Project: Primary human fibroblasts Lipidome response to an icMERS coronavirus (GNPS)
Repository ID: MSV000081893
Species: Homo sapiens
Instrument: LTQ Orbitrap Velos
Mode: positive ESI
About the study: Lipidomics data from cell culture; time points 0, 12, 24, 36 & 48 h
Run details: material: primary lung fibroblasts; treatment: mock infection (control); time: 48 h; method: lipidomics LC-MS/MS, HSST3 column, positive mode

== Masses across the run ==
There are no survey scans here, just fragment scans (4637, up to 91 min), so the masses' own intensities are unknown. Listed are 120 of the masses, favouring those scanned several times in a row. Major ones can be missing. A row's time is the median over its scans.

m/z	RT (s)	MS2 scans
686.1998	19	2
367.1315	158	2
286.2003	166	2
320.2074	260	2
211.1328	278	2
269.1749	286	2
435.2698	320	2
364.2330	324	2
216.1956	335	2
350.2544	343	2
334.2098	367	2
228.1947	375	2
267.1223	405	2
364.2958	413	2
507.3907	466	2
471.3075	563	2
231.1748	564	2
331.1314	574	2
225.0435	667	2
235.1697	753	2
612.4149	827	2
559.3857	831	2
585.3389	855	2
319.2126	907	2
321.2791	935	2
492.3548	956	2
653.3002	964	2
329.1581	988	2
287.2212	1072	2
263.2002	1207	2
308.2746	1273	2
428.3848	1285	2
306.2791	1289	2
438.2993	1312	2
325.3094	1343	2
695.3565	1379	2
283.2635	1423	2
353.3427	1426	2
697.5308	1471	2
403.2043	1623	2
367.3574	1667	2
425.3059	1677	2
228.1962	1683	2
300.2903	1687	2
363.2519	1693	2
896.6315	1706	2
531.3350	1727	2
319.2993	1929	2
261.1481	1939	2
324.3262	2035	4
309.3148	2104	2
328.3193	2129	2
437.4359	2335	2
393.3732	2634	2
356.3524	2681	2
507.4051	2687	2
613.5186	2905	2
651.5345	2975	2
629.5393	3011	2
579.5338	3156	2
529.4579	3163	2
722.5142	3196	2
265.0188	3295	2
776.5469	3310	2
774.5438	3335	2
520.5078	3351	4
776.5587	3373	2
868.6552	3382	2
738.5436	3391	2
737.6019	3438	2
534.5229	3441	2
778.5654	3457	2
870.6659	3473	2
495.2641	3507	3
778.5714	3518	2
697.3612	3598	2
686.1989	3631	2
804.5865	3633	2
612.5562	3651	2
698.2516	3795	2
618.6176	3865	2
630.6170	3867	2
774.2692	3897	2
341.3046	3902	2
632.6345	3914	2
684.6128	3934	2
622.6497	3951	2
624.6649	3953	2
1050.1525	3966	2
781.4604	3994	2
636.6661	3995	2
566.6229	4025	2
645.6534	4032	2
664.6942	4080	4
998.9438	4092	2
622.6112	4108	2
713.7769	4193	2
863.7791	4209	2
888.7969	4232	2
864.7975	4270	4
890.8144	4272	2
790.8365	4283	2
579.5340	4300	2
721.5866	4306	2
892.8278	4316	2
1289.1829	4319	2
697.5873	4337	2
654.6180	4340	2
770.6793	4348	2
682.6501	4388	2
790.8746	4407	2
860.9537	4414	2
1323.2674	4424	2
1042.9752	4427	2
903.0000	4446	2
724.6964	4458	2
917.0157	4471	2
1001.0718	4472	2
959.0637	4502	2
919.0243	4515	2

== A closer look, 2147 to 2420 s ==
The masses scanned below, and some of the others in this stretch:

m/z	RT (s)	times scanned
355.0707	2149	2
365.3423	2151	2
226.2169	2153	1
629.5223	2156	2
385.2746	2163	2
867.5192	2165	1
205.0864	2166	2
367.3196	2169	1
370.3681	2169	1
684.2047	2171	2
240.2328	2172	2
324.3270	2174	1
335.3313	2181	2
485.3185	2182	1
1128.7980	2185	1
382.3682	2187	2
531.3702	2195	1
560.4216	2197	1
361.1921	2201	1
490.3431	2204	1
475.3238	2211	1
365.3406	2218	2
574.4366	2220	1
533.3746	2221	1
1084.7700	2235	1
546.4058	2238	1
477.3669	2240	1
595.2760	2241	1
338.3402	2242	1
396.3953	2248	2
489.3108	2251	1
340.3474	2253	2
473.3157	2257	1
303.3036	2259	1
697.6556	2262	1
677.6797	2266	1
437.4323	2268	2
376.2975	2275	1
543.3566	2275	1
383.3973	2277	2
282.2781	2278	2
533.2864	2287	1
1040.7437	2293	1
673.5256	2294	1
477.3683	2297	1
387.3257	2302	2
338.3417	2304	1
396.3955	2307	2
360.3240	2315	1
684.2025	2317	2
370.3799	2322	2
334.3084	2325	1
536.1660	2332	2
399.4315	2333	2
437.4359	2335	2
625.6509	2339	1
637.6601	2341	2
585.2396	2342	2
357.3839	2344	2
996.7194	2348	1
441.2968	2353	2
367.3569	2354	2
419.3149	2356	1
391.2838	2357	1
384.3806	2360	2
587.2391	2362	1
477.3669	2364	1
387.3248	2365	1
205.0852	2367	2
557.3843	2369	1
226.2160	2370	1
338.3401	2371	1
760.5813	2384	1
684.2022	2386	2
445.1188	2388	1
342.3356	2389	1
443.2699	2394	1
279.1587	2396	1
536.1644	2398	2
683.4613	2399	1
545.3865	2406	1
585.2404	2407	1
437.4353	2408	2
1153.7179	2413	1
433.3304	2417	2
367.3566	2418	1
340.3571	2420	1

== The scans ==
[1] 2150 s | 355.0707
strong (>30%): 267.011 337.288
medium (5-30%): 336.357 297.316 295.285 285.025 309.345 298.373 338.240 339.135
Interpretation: Likely siloxane background ion. A better scan would help confirm this.

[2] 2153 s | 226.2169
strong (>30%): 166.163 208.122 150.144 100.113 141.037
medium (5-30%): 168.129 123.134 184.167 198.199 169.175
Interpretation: Best ion formula, uncertain: C14H28NO+. A better scan would help confirm this. Much of the strong signal is not assigned to this ion.

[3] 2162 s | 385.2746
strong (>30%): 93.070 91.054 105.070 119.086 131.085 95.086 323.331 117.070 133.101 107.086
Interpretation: Peaks explained: 105.070 C8H9+, 93.070 C7H9+, 91.054 C7H7+. Composition C25H37O3+; not identified further.

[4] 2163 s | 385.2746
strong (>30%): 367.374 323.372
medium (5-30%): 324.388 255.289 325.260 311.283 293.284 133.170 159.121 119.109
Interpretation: Composition C25H37O3+; not identified further. A better scan would help confirm this. Much of the strong signal is not assigned to this ion.

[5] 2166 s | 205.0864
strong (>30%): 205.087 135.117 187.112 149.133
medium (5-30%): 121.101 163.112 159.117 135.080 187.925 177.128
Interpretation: Fragment formulas: 135.080 C9H11O+, 121.101 C9H13+. Composition C12H13O3+; not identified further.

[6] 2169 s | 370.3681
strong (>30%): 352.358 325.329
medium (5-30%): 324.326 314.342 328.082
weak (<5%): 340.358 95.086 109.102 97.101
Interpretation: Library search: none. Formula: undetermined. Losses from the precursor: H2O to 352.358, C2H6O to 324.326.

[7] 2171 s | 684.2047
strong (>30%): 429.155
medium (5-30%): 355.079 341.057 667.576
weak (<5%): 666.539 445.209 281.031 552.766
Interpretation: Likely siloxane background ion. A better scan would help confirm this.

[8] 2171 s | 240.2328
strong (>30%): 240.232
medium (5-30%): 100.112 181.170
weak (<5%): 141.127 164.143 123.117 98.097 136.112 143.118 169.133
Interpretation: Peaks explained: 141.127 C9H17O+, 123.117 C9H15+, 100.112 C6H14N+. Best ion formula, uncertain: C15H30NO+.

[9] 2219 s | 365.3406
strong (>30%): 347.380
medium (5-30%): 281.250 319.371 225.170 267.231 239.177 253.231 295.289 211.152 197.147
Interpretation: Composition C24H45O2+; not identified further. A better scan would help confirm this. Much of the strong signal is not assigned to this ion.

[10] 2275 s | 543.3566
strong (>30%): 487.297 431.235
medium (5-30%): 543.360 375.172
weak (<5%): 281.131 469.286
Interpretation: Likely formula C33H51O4P ([M+H]+, ion C33H52O4P+). A better scan would help confirm this.
Chance of each structure for C33H51O4P [M+H]+:
  CCC(C)OP1(=O)Oc2c(cc(C(C)(C)C)cc2C(C)(C)C)Cc2cc(C(C)(C)C)cc(C(C)(C)C)c2O1, p=11%
  other, p=89%

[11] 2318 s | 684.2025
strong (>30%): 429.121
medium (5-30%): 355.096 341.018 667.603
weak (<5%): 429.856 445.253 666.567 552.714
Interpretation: Likely siloxane background ion. A better scan would help confirm this.

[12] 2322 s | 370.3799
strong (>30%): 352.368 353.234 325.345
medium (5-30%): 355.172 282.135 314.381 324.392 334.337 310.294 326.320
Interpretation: Best ion formula, uncertain: C22H48N3O+. A better scan would help confirm this.

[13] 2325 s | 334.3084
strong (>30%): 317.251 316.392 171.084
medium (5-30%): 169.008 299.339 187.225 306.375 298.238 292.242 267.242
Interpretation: Best ion formula, uncertain: C22H40NO+. A better scan would help confirm this.

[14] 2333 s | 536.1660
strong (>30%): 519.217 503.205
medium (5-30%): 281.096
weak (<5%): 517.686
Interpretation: Likely siloxane background ion. A better scan would help confirm this.

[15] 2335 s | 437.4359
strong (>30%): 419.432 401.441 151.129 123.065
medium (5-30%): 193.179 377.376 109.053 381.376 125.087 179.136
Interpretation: Composition C29H57O2+; not identified further. A better scan would help confirm this. Much of the strong signal is not assigned to this ion.

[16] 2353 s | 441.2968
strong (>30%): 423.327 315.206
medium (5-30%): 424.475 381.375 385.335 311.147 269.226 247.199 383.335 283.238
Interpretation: Composition C26H42NaO4+; not identified further. Another ion of the same compound would help confirm this.

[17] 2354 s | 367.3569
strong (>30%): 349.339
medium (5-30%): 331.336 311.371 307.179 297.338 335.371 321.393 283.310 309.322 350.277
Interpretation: Composition C24H47O2+; not identified further. A better scan would help confirm this. Much of the strong signal is not assigned to this ion.

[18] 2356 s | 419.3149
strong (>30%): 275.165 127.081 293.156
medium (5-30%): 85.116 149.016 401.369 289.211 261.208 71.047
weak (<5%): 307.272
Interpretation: Assigned product ions: 275.165 C17H23O3+, 261.208 C14H29O4+. Best ion formula, uncertain: C26H43O4+. Much of the strong signal is not assigned to this ion.

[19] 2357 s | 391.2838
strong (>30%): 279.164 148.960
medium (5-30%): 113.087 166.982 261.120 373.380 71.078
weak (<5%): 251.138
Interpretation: Best ion formula, uncertain: C24H39O4+. A better scan would help confirm this. Much of the strong signal is not assigned to this ion.

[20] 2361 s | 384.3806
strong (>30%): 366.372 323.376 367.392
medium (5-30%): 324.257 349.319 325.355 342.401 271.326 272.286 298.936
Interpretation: Composition C24H50NO2+; not identified further. A better scan would help confirm this.

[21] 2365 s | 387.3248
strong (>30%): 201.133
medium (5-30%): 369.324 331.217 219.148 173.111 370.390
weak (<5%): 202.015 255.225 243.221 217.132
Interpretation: Composition C24H44NaO2+; not identified further. Another ion of the same compound would help confirm this.

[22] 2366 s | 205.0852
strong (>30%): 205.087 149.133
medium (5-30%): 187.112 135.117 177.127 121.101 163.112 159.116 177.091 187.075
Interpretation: Assigned ions: 187.075 C12H11O2+, 177.091 C11H13O2+, 121.101 C9H13+. Best ion formula, uncertain: C12H13O3+.

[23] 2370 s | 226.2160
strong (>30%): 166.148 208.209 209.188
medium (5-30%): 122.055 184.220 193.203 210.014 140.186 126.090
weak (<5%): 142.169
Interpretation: Fragment formulas: 209.188 C14H25O+, 126.090 C7H12NO+. Best ion formula, uncertain: C14H28NO+.

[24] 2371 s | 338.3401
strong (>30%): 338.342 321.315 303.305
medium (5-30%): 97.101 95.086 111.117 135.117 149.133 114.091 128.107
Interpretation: Peaks explained: 321.315 C22H41O+, 303.305 C22H39+, 97.101 C7H13+. A weak lead: FA 22:1 amide, C22H43NO, [M+H]+.

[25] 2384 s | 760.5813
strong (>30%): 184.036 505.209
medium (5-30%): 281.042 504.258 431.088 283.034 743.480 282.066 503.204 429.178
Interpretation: Best ion formula, uncertain: C42H83NO8P+.

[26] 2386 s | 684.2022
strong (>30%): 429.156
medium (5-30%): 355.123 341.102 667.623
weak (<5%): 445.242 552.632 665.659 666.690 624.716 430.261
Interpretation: Likely siloxane background ion. A better scan would help confirm this.

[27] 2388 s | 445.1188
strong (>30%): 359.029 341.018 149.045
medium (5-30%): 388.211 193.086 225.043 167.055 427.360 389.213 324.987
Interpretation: Likely siloxane background ion.

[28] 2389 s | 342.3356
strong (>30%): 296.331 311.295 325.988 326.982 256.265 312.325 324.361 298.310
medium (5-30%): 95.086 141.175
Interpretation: Fragments: 311.295 C20H39O2+, 296.331 C20H42N+. Likely formula C21H43NO2 ([M+H]+, ion C21H44NO2+).

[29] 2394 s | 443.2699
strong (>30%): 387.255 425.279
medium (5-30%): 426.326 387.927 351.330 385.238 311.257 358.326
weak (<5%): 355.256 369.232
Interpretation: Best ion formula, uncertain: C27H36N2NaO2+. Another ion of the same compound would help confirm this.

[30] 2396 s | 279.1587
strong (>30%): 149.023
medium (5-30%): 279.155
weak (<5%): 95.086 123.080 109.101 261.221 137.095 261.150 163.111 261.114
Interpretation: Tentatively Dibutyl phthalate, CCCCOC(=O)c1ccccc1C(=O)OCCCC or a related isomer (C16H22O4, [M+H]+). Class: Benzene and substituted derivatives.

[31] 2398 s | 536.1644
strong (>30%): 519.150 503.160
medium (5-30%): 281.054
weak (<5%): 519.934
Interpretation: Likely siloxane background ion. A better scan would help confirm this.

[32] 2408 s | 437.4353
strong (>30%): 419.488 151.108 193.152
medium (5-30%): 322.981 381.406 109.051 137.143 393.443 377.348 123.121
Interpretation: Composition C29H57O2+; not identified further. A better scan would help confirm this. Much of the strong signal is not assigned to this ion.

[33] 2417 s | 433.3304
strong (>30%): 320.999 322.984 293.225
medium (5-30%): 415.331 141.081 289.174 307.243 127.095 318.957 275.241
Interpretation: Best ion formula, uncertain: C27H45O4+. A better scan would help confirm this. Much of the strong signal is not assigned to this ion.

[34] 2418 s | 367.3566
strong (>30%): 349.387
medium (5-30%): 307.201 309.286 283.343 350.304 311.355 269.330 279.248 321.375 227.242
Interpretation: Composition C24H47O2+; not identified further. A better scan would help confirm this. Much of the strong signal is not assigned to this ion.

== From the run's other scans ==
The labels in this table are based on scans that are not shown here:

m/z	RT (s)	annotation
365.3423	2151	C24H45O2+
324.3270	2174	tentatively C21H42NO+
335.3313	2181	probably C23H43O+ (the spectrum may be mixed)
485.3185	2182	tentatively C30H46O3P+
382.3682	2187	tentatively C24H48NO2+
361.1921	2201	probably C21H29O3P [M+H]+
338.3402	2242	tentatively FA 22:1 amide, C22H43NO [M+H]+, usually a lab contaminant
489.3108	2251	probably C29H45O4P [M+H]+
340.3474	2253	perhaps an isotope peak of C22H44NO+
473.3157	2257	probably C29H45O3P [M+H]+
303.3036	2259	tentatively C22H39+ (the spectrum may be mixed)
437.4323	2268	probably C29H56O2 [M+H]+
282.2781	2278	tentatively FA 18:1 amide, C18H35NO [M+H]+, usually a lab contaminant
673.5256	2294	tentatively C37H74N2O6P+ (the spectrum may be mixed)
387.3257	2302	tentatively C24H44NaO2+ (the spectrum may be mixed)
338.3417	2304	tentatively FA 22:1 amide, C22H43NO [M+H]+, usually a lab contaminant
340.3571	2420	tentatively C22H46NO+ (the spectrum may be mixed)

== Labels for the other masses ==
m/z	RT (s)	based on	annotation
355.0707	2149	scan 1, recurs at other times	probably a siloxane background ion (perhaps background, or a peak's tail)
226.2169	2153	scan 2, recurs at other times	tentatively C14H28NO+ (the spectrum may be mixed) (perhaps background, or a peak's tail)
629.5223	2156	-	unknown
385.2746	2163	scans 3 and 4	C25H37O3+
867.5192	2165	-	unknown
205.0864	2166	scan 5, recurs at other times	probably C12H13O3+ (perhaps background, or a peak's tail)
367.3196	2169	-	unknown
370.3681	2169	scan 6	unknown
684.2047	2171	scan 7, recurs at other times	probably a siloxane background ion (perhaps background, or a peak's tail)
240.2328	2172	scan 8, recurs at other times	tentatively C15H30NO+ (perhaps background, or a peak's tail)
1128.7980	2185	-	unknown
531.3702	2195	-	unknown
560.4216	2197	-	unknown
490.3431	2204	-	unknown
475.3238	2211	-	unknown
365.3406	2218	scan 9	probably C24H45O2+ (the spectrum may be mixed)
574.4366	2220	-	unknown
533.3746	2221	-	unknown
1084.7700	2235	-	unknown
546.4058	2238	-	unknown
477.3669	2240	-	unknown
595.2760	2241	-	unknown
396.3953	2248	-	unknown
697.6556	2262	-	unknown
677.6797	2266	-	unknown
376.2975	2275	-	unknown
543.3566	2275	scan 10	probably C33H51O4P [M+H]+
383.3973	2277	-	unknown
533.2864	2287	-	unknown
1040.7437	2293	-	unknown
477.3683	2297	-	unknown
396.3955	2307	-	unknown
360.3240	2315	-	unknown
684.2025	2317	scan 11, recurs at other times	probably a siloxane background ion (perhaps background, or a peak's tail)
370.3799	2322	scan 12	tentatively C22H48N3O+
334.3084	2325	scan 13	tentatively C22H40NO+
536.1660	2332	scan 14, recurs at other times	probably a siloxane background ion (perhaps background, or a peak's tail)
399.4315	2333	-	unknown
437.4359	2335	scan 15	probably C29H57O2+ (the spectrum may be mixed)
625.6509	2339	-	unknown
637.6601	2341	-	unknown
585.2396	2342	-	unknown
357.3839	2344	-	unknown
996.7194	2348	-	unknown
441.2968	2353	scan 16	probably C26H42NaO4+
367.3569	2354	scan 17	probably C24H47O2+ (the spectrum may be mixed)
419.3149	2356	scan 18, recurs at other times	tentatively C26H43O4+ (the spectrum may be mixed) (perhaps background, or a peak's tail)
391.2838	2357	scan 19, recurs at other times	tentatively C24H39O4+ (the spectrum may be mixed) (perhaps background, or a peak's tail)
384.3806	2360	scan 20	probably C24H50NO2+
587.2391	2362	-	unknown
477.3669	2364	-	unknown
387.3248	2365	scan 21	probably C24H44NaO2+
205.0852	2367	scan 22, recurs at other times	tentatively C12H13O3+ (perhaps background, or a peak's tail)
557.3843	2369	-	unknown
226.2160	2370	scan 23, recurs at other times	tentatively C14H28NO+ (perhaps background, or a peak's tail)
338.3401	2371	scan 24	tentatively FA 22:1 amide, C22H43NO [M+H]+, usually a lab contaminant
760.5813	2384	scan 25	tentatively C42H83NO8P+
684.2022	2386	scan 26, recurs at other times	probably a siloxane background ion (perhaps background, or a peak's tail)
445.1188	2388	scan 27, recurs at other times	probably a siloxane background ion (perhaps background, or a peak's tail)
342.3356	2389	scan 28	probably C21H43NO2 [M+H]+
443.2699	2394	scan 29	tentatively C27H36N2NaO2+
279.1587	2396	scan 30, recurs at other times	tentatively Dibutyl phthalate or an isomer, C16H22O4 [M+H]+, usually a lab contaminant (perhaps background, or a peak's tail)
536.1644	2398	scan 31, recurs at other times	probably a siloxane background ion (perhaps background, or a peak's tail)
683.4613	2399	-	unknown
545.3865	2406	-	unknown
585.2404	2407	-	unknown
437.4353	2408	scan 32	probably C29H57O2+ (the spectrum may be mixed)
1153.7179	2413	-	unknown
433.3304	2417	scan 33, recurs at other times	tentatively C27H45O4+ (the spectrum may be mixed) (perhaps background, or a peak's tail)
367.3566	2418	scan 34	probably C24H47O2+ (the spectrum may be mixed)